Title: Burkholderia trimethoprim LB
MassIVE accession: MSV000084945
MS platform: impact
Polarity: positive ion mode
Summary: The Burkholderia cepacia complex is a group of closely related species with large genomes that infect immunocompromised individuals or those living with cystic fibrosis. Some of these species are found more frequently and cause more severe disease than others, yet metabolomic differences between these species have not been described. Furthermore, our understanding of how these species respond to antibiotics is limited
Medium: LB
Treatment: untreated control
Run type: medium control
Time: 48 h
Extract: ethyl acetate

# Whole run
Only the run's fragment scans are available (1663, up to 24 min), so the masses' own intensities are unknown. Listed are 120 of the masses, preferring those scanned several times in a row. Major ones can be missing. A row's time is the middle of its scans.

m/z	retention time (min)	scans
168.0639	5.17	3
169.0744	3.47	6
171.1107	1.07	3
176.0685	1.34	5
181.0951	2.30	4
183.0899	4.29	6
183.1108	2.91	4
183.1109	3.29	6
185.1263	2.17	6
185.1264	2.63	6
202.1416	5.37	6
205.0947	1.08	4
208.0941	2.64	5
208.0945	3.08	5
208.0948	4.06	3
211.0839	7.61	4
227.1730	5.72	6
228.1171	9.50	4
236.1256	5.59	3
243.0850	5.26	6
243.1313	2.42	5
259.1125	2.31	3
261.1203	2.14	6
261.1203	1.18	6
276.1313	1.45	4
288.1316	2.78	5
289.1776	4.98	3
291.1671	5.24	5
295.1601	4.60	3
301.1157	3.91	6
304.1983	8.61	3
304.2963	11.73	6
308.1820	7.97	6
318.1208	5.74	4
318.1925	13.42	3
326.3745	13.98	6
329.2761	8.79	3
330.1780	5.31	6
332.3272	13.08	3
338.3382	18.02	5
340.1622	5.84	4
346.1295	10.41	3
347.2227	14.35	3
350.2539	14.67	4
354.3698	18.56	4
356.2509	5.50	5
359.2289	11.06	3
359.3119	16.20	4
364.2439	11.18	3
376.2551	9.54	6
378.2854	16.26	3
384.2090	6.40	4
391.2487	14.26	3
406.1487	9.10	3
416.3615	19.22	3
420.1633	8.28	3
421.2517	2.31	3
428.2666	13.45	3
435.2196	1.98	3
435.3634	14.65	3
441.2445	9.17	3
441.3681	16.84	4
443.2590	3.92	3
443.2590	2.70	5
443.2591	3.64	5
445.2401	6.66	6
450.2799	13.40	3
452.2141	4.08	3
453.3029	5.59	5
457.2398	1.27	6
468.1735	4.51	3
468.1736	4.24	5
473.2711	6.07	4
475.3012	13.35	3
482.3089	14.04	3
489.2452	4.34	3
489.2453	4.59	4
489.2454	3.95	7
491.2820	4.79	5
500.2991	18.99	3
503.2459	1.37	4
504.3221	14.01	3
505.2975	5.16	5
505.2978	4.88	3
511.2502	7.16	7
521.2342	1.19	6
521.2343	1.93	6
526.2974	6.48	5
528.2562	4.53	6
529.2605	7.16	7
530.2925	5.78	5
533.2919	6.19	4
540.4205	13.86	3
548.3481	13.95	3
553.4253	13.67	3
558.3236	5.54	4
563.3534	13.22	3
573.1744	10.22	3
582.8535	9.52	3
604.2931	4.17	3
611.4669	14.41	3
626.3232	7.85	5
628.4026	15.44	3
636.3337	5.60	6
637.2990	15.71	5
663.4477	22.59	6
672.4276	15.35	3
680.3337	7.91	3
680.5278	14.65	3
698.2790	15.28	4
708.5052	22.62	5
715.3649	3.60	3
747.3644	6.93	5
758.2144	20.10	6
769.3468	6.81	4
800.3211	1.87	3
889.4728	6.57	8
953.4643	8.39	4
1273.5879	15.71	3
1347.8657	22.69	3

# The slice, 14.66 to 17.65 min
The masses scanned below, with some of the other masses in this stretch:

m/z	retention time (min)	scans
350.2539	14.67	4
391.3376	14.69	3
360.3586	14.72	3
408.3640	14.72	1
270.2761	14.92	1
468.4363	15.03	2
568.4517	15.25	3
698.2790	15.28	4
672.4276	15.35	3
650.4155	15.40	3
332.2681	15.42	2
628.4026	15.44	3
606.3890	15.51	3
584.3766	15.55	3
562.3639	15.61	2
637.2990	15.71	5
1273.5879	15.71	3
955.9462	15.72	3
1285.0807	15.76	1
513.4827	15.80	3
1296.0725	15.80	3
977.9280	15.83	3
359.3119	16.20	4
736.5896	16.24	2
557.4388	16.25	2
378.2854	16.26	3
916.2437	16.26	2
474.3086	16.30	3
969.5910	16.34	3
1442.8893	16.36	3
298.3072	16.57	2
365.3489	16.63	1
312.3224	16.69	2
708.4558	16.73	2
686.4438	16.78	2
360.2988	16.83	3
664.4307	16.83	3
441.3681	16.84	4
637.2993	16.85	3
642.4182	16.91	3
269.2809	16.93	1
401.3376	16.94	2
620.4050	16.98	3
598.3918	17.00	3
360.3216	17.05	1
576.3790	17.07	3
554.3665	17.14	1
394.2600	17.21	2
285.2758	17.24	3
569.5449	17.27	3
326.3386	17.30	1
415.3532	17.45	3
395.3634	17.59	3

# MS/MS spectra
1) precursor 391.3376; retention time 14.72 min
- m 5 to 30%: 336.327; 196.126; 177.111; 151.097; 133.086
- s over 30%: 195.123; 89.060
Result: Likely 2-[2-[2-(2-tetradecoxyethoxy)ethoxy]ethoxy]ethanol, CCCCCCCCCCCCCCOCCOCCOCCOCCO or a close isomer (C22H46O5, [M+H]+). Estimated probability 0.71. Class: Organooxygen compounds.
Peak formulas, by exact mass: 151.097: C6H15O4+; 195.123: C8H19O5+ (loss of C14H28)

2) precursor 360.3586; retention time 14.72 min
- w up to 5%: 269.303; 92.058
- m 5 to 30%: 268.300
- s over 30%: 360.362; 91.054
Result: Cetalkonium, CCCCCCCCCCCCCCCC[N+](C)(C)Cc1ccccc1 or a close isomer (C25H46N, [M]+). Estimated probability 0.95. Class: Benzene and substituted derivatives.
Peak formulas, by exact mass: 91.054: C7H7+; 268.300: C18H38N+ (loss of C7H8); 360.362: precursor

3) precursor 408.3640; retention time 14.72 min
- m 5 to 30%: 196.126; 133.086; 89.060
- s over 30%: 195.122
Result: Comes out with scan 1, and together they fit one molecule, C22H46O5, as [M+H]+ there and [M+NH4]+ here. The ion is then C22H50NO5+.
Structure candidates for C22H46O5 [M+NH4]+, most likely first: 30% 2-[2-[2-(2-tetradecoxyethoxy)ethoxy]ethoxy]ethanol, CCCCCCCCCCCCCCOCCOCCOCCOCCO; 3% CCCCCCCCCCCCC(C)OCCOCCOCCOCCO (in silico); 67% something else
Peak formulas, by exact mass: 195.122: C8H19O5+

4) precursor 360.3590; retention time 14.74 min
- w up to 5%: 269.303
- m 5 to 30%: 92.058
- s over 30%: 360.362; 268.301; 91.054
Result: Cetalkonium, CCCCCCCCCCCCCCCC[N+](C)(C)Cc1ccccc1 or a close isomer (C25H46N, [M]+). Estimated probability 0.95. Class: Benzene and substituted derivatives.
Peak formulas, by exact mass: 91.054: C7H7+; 268.301: C18H38N+ (loss of C7H8); 360.362: precursor

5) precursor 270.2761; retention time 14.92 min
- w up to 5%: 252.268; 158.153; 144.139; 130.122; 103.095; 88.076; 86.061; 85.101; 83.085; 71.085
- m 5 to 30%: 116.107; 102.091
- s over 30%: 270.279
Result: Ion C17H36NO+, likely [M+H]+ of C17H35NO; structure open. Estimated probability 0.99. Class: Fatty Acyls.
Peak formulas, by exact mass: 71.085: C5H11+ (loss of C12H25NO); 83.085: C6H11+ (loss of C11H25NO); 85.101: C6H13+ (loss of C11H23NO); 86.061: C4H8NO+ (loss of C13H28); 88.076: C4H10NO+ (loss of C13H26); 102.091: C5H12NO+ (loss of C12H24); 116.107: C6H14NO+ (loss of C11H22); 130.122: C7H16NO+ (loss of C10H20); 144.139: C8H18NO+ (loss of C9H18); 158.153: C9H20NO+ (loss of C8H16); 252.268: C17H34N+ (loss of H2O); 270.279: precursor

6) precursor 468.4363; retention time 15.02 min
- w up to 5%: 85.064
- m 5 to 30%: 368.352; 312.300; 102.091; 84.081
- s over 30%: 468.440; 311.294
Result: Ion C29H58NO3+, likely [M+H]+ of C29H57NO3; structure open. Estimated probability 0.93. Class: Fatty Acyls.
Structure candidates for C29H57NO3 [M+H]+, most likely first: 60% CCCCCCCCCCCCCCCCCC(=O)OCCN1C(C)(C)CC(O)CC1(C)C; 40% something else
Peak formulas, by exact mass: 84.081: C5H10N+; 85.064: C5H9O+; 102.091: C5H12NO+; 311.294: C20H39O2+ (loss of C9H19NO); 368.352: C23H46NO2+ (loss of C6H12O); 468.440: precursor

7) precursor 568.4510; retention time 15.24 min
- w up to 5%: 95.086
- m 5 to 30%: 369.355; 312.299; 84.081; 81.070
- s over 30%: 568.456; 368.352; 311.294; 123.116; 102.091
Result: Ion C33H62NO6+, likely [M+H]+ of C33H61NO6; structure open. Estimated probability 0.97. Class: Fatty Acyls.
Structure candidates for C33H61NO6 [M+H]+, most likely first: 22% CCCCCCCCCCCCCCCCCC(=O)OCCN1C(C)(C)CC(OC(=O)CCC(=O)O)CC1(C)C (in silico); 78% something else
Peak formulas, by exact mass: 81.070: C6H9+; 84.081: C5H10N+; 95.086: C7H11+; 102.091: C5H12NO+; 123.116: C9H15+; 311.294: C20H39O2+; 368.352: C23H46NO2+; 568.456: precursor

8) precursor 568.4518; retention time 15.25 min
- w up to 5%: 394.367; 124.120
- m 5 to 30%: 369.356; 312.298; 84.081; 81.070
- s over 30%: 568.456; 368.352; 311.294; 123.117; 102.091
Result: Ion C33H62NO6+, likely [M+H]+ of C33H61NO6; structure open. Estimated probability 0.97. Class: Fatty Acyls.
Structure candidates for C33H61NO6 [M+H]+, most likely first: 22% CCCCCCCCCCCCCCCCCC(=O)OCCN1C(C)(C)CC(OC(=O)CCC(=O)O)CC1(C)C (in silico); 78% something else
Peak formulas, by exact mass: 81.070: C6H9+; 84.081: C5H10N+; 102.091: C5H12NO+; 123.117: C9H15+; 311.294: C20H39O2+; 368.352: C23H46NO2+; 394.367: C25H48NO2+ (loss of C8H14O4); 568.456: precursor

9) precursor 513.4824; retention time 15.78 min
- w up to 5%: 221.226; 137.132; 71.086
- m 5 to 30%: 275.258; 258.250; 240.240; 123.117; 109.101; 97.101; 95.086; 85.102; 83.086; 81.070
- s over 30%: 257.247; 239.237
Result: Ion formula C32H65O4+; adduct and structure open. Estimated probability 1.00. Class: Fatty Acyls.
Peak formulas, by exact mass: 71.086: C5H11+; 81.070: C6H9+; 83.086: C6H11+; 85.102: C6H13+; 95.086: C7H11+; 97.101: C7H13+; 109.101: C8H13+; 123.117: C9H15+; 137.132: C10H17+; 221.226: C16H29+; 239.237: C16H31O+; 257.247: C16H33O2+; 275.258: C16H35O3+

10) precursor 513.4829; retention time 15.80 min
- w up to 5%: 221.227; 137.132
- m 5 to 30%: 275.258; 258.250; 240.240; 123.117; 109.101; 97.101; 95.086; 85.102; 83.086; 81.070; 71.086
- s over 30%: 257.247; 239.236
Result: Ion formula C32H65O4+; adduct and structure open. Estimated probability 1.00. Class: Fatty Acyls.
Peak formulas, by exact mass: 71.086: C5H11+; 81.070: C6H9+; 83.086: C6H11+; 85.102: C6H13+; 95.086: C7H11+; 97.101: C7H13+; 109.101: C8H13+; 123.117: C9H15+; 137.132: C10H17+; 221.227: C16H29+; 239.236: C16H31O+; 257.247: C16H33O2+; 275.258: C16H35O3+

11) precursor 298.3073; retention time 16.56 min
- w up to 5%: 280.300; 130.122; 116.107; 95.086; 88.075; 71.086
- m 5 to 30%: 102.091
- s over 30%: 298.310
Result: Ion C19H40NO+, likely [M+H]+ of C19H39NO; structure open. Estimated probability 0.99. Class: Fatty Acyls.
Peak formulas, by exact mass: 71.086: C5H11+; 88.075: C4H10NO+; 95.086: C7H11+; 102.091: C5H12NO+ (loss of C14H28); 116.107: C6H14NO+ (loss of C13H26); 130.122: C7H16NO+ (loss of C12H24); 280.300: C19H38N+ (loss of H2O); 298.310: precursor

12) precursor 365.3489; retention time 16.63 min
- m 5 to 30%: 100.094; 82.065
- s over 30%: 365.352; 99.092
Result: Ion formula C23H45N2O+; adduct and structure open. Estimated probability 0.99.
Peak formulas, by exact mass: 82.065: C5H8N+; 99.092: C5H11N2+; 365.352: precursor

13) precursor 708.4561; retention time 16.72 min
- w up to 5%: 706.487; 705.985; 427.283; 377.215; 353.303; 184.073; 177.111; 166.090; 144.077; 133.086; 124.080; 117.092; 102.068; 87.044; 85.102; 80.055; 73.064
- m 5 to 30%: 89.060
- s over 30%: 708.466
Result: Small ions: 133.086 C6H13O3+, 89.060 C4H9O2+, 87.044 C4H7O2+, 85.102 C6H13+, 73.064 C4H9O+.

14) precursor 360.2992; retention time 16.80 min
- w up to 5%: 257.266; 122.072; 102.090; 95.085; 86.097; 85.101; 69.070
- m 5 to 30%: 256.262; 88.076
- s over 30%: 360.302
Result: Ion C21H43ClNO+, likely [M+H]+ of C21H42ClNO; structure open. Estimated probability 0.97. Class: Fatty Acyls.
Structure candidates for C21H42ClNO [M+H]+, most likely first: 22% CCCCCCCCCCCCCCCC(=O)NCCCCCCl (in silico); 78% something else
Peak formulas, by exact mass: 69.070: C5H9+; 85.101: C6H13+; 88.076: C4H10NO+; 95.085: C7H11+; 102.090: C5H12NO+; 256.262: C16H34NO+ (loss of C5H9Cl); 360.302: precursor

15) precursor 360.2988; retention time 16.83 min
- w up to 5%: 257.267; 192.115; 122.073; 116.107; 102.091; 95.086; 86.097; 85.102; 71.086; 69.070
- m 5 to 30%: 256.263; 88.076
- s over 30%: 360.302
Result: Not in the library, but it fragments like amylamine-C16:0 (CCCCCCCCCCCCCCCC(=O)NCCCCC) offset by +33.9610 = +Cl -H. So [M+H]+ of C21H42ClNO. Most simply a chlorinated form, position undetermined. Treat the relationship as a lead only.
Peak formulas, by exact mass: 69.070: C5H9+; 71.086: C5H11+; 85.102: C6H13+; 86.097: C5H12N+; 88.076: C4H10NO+; 95.086: C7H11+; 102.091: C5H12NO+; 116.107: C6H14NO+; 122.073: C5H13ClN+; 192.115: C9H19ClNO+ (loss of C12H24); 256.263: C16H34NO+ (loss of C5H9Cl); 360.302: precursor

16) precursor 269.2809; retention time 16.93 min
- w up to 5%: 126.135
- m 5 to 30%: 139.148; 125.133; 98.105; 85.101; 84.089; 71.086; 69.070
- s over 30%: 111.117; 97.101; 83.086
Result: Tentatively the lipid FOH 18:1 (C18H36O, [M+H]+). Estimated probability 0.51.
Peak formulas, by exact mass: 69.070: C5H9+; 71.086: C5H11+ (loss of C13H26O); 83.086: C6H11+ (loss of C12H26O); 85.101: C6H13+ (loss of C12H24O); 97.101: C7H13+ (loss of C11H24O); 111.117: C8H15+ (loss of C10H22O); 125.133: C9H17+ (loss of C9H20O); 139.148: C10H19+ (loss of C8H18O)

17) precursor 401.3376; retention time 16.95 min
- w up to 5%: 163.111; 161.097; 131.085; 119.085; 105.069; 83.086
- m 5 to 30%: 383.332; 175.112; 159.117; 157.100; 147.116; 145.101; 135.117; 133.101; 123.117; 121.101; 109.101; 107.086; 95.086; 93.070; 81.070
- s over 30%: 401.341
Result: [M+H]+ of C27H44O2; best candidate, uncertain: 7-Oxocholesterol, CC(C)CCCC(C)C1CCC2C3C(=O)C=C4CC(O)CCC4(C)C3CCC12C. Estimated probability 0.59. Class: Steroids and steroid derivatives.
Structure candidates for C27H44O2 [M+H]+, most likely first: 59% 7-Oxocholesterol, CC(C)CCCC(C)C1CCC2C3C(=O)C=C4CC(O)CCC4(C)C3CCC12C; 41% something else
Peak formulas, by exact mass: 81.070: C6H9+; 83.086: C6H11+; 93.070: C7H9+; 95.086: C7H11+; 105.069: C8H9+; 107.086: C8H11+; 109.101: C8H13+; 119.085: C9H11+; 121.101: C9H13+; 123.117: C9H15+; 131.085: C10H11+; 133.101: C10H13+; 135.117: C10H15+; 145.101: C11H13+; 147.116: C11H15+; 157.100: C12H13+; 159.117: C12H15+; 161.097: C11H13O+; 163.111: C11H15O+; 175.112: C12H15O+; 383.332: C27H43O+ (loss of H2O); 401.341: precursor

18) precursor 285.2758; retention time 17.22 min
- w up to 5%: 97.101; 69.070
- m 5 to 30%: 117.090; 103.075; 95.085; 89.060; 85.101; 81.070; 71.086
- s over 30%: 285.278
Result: Ion formula C18H37O2+; adduct and structure open. Estimated probability 1.00. Class: Fatty Acyls.
Peak formulas, by exact mass: 69.070: C5H9+; 71.086: C5H11+; 81.070: C6H9+; 85.101: C6H13+; 95.085: C7H11+; 97.101: C7H13+ (loss of C11H24O2); 103.075: C5H11O2+ (loss of C13H26); 117.090: C6H13O2+ (loss of C12H24); 285.278: precursor

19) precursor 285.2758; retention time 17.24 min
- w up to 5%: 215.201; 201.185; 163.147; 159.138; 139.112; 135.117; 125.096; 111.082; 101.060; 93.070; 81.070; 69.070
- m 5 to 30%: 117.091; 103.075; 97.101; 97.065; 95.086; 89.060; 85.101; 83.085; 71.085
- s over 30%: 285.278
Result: Ion formula C18H37O2+; adduct and structure open. Estimated probability 1.00.
Peak formulas, by exact mass: 69.070: C5H9+; 71.085: C5H11+; 81.070: C6H9+; 83.085: C6H11+; 85.101: C6H13+; 93.070: C7H9+; 95.086: C7H11+; 97.065: C6H9O+; 97.101: C7H13+ (loss of C11H24O2); 101.060: C5H9O2+ (loss of C13H28); 103.075: C5H11O2+ (loss of C13H26); 117.091: C6H13O2+ (loss of C12H24); 125.096: C8H13O+; 135.117: C10H15+; 139.112: C9H15O+; 159.138: C9H19O2+ (loss of C9H18); 201.185: C12H25O2+ (loss of C6H12); 215.201: C13H27O2+ (loss of C5H10); 285.278: precursor

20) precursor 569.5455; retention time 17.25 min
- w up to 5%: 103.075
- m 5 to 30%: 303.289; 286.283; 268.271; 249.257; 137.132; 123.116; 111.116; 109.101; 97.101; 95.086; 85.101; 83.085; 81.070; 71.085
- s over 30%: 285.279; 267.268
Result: Ion formula C36H73O4+; adduct and structure open. Estimated probability 1.00.
Peak formulas, by exact mass: 71.085: C5H11+; 81.070: C6H9+; 83.085: C6H11+; 85.101: C6H13+; 95.086: C7H11+; 97.101: C7H13+; 103.075: C5H11O2+; 109.101: C8H13+; 111.116: C8H15+; 123.116: C9H15+; 137.132: C10H17+; 249.257: C18H33+; 267.268: C18H35O+; 285.279: C18H37O2+; 303.289: C18H39O3+

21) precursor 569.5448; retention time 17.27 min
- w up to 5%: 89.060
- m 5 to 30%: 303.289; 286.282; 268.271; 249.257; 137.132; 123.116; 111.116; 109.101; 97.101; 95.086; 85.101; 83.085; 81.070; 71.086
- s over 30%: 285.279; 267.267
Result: Ion formula C36H73O4+; adduct and structure open. Estimated probability 1.00.
Peak formulas, by exact mass: 71.086: C5H11+; 81.070: C6H9+; 83.085: C6H11+; 85.101: C6H13+; 95.086: C7H11+; 97.101: C7H13+; 109.101: C8H13+; 111.116: C8H15+; 123.116: C9H15+; 137.132: C10H17+; 249.257: C18H33+; 267.267: C18H35O+; 285.279: C18H37O2+; 303.289: C18H39O3+

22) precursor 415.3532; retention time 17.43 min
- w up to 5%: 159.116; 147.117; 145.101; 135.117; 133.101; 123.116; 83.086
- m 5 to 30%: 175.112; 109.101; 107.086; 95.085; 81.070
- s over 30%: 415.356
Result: Ion formula C28H47O2+; adduct and structure open. Estimated probability 1.00.
Peak formulas, by exact mass: 81.070: C6H9+; 83.086: C6H11+; 95.085: C7H11+; 107.086: C8H11+; 109.101: C8H13+; 123.116: C9H15+; 133.101: C10H13+; 135.117: C10H15+; 145.101: C11H13+; 147.117: C11H15+; 159.116: C12H15+; 175.112: C12H15O+; 415.356: precursor

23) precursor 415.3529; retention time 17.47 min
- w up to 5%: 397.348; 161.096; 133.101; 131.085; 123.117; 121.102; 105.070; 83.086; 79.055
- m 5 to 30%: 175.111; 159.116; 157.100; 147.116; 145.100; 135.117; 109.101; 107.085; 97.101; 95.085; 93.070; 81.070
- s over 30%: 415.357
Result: Ion C28H47O2+, likely [M+H]+ of C28H46O2; structure open. Estimated probability 0.83. Class: Steroids and steroid derivatives.
Structure candidates for C28H46O2 [M+H]+, most likely first: 12% 7-Ketocampesterol, CC(C)C(C)CCC(C)C1CCC2C3C(=O)C=C4CC(O)CCC4(C)C3CCC12C; 10% CC(C)C(C)CCC(C)C1CCC2C3C(C=O)=C4CC(O)CCC4(C)C3CCC12C; 4% 5a-Campestan-3,6-dion, CC(C)C(C)CCC(C)C1CCC2C3CC(=O)C4CC(=O)CCC4(C)C3CCC12C; 4% CCC(CCCC1CCC2C3C(=O)C=C4CC(O)CCC4(C)C3CCC12C)C(C)C; 3% CC(CCCC(C)(C)C)C1CCC2C3C(=O)C=C4CC(O)CCC4(C)C3CCC12C; 67% something else
Peak formulas, by exact mass: 79.055: C6H7+; 81.070: C6H9+; 83.086: C6H11+; 93.070: C7H9+; 95.085: C7H11+; 97.101: C7H13+; 105.070: C8H9+; 107.085: C8H11+; 109.101: C8H13+; 121.102: C9H13+; 123.117: C9H15+; 131.085: C10H11+; 133.101: C10H13+; 135.117: C10H15+; 145.100: C11H13+; 147.116: C11H15+; 157.100: C12H13+; 159.116: C12H15+; 161.096: C11H13O+; 175.111: C12H15O+; 415.357: precursor

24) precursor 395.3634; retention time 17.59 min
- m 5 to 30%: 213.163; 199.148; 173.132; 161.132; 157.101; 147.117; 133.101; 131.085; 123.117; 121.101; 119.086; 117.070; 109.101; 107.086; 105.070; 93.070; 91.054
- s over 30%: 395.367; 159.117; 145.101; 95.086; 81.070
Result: Ion C29H47+, likely [M+H-2H2O]+ of C29H50O2; structure open. Estimated probability 0.85. Class: Steroids and steroid derivatives.
Peak formulas, by exact mass: 81.070: C6H9+; 91.054: C7H7+; 93.070: C7H9+; 95.086: C7H11+; 105.070: C8H9+; 107.086: C8H11+; 109.101: C8H13+; 117.070: C9H9+; 119.086: C9H11+; 121.101: C9H13+; 123.117: C9H15+; 131.085: C10H11+; 133.101: C10H13+; 145.101: C11H13+; 147.117: C11H15+; 157.101: C12H13+; 159.117: C12H15+; 161.132: C12H17+; 173.132: C13H17+; 199.148: C15H19+ (loss of C14H28); 213.163: C16H21+ (loss of C13H26); 395.367: precursor

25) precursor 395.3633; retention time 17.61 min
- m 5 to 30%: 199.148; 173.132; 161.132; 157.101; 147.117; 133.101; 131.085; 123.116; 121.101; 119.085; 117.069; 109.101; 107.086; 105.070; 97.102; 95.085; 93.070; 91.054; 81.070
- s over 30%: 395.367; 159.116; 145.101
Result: Ion formula probably C29H47+. Estimated probability 0.88. Class: Steroids and steroid derivatives.
Structure candidates, most likely first: 19% Ikshusterol, CCC(CCC(C)C1CCC2C3C(O)C=C4CC(O)CCC4(C)C3CCC12C)C(C)C as [M+H-2H2O]+; 4% Stigmast-4-ene-3,6-diol, CCC(CCC(C)C1CCC2C3CC(O)C4=CC(O)CCC4(C)C3CCC12C)C(C)C as [M+H-2H2O]+; 4% CCC(CCC(C)C1CCC2C3C=CC4=CC=CCC4(C)C3CCC12C)C(C)C as [M+H]+; 73% something else
Peak formulas, by exact mass: 81.070: C6H9+; 91.054: C7H7+; 93.070: C7H9+; 95.085: C7H11+; 97.102: C7H13+; 105.070: C8H9+; 107.086: C8H11+; 109.101: C8H13+; 117.069: C9H9+; 119.085: C9H11+; 121.101: C9H13+; 123.116: C9H15+; 131.085: C10H11+; 133.101: C10H13+; 145.101: C11H13+; 147.117: C11H15+; 157.101: C12H13+; 159.116: C12H15+; 161.132: C12H17+; 173.132: C13H17+; 199.148: C15H19+ (loss of C14H28); 395.367: precursor

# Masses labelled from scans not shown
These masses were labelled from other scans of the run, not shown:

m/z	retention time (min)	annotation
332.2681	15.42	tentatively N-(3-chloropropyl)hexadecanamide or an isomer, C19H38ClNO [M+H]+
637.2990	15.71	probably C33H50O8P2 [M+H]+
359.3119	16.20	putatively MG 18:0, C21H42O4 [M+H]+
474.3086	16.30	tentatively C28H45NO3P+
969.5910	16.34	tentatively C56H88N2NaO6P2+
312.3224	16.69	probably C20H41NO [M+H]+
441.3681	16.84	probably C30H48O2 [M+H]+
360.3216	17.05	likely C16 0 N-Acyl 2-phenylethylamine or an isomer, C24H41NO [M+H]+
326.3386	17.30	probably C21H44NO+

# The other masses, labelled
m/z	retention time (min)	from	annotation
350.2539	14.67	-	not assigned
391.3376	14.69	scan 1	likely 2-[2-[2-(2-tetradecoxyethoxy)ethoxy]ethoxy]ethanol or an isomer, C22H46O5 [M+H]+, usually a lab contaminant
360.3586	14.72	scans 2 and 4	Cetalkonium or an isomer, C25H46N [M]+, usually a lab contaminant
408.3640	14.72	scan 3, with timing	probably [M+NH4]+ of the molecule that gives 391.3376 (C22H46O5), usually a lab contaminant
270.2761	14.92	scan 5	probably C17H35NO [M+H]+
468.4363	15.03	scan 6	probably C29H57NO3 [M+H]+
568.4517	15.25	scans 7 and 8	probably C33H61NO6 [M+H]+
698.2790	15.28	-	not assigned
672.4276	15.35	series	likely an ethoxylated polymer, one of a series 44.026 Da apart in neutral mass
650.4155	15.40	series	likely an ethoxylated polymer, one of a series 44.026 Da apart in neutral mass
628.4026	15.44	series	likely an ethoxylated polymer, one of a series 44.026 Da apart in neutral mass
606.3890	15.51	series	likely an ethoxylated polymer, one of a series 44.026 Da apart in neutral mass
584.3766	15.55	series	likely an ethoxylated polymer, one of a series 44.026 Da apart in neutral mass
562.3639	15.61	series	likely an ethoxylated polymer, one of a series 44.026 Da apart in neutral mass
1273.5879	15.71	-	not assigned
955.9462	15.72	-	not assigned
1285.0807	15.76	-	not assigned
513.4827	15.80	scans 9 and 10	C32H65O4+
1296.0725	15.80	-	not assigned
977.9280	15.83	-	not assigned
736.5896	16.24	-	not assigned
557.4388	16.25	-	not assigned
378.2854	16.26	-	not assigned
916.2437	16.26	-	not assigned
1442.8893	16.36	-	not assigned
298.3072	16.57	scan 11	probably C19H39NO [M+H]+
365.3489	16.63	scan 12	C23H45N2O+
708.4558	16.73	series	likely an ethoxylated polymer, one of a series 44.026 Da apart in neutral mass
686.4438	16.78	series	likely an ethoxylated polymer, one of a series 44.026 Da apart in neutral mass
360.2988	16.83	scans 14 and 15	probably C21H42ClNO [M+H]+
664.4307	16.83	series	likely an ethoxylated polymer, one of a series 44.026 Da apart in neutral mass
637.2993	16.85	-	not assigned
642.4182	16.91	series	likely an ethoxylated polymer, one of a series 44.026 Da apart in neutral mass
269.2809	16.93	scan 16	tentatively FOH 18:1, C18H36O [M+H]+
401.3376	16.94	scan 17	tentatively 7-Oxocholesterol, C27H44O2 [M+H]+
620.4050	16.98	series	likely an ethoxylated polymer, one of a series 44.026 Da apart in neutral mass
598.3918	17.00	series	likely an ethoxylated polymer, one of a series 44.026 Da apart in neutral mass
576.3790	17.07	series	likely an ethoxylated polymer, one of a series 44.026 Da apart in neutral mass
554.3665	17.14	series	likely an ethoxylated polymer, one of a series 44.026 Da apart in neutral mass
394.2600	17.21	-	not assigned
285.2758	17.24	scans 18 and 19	C18H37O2+
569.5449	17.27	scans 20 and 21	C36H73O4+
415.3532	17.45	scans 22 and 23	probably C28H46O2 [M+H]+
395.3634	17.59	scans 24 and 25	probably C29H50O2 [M+H-2H2O]+

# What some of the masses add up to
- At 14.69 min, 2 masses probably come from one molecule, likely 2-[2-[2-(2-tetradecoxyethoxy)ethoxy]ethoxy]ethanol or an isomer (C22H46O5), usually a lab contaminant: 391.3376 [M+H]+ and 408.3640 [M+NH4]+.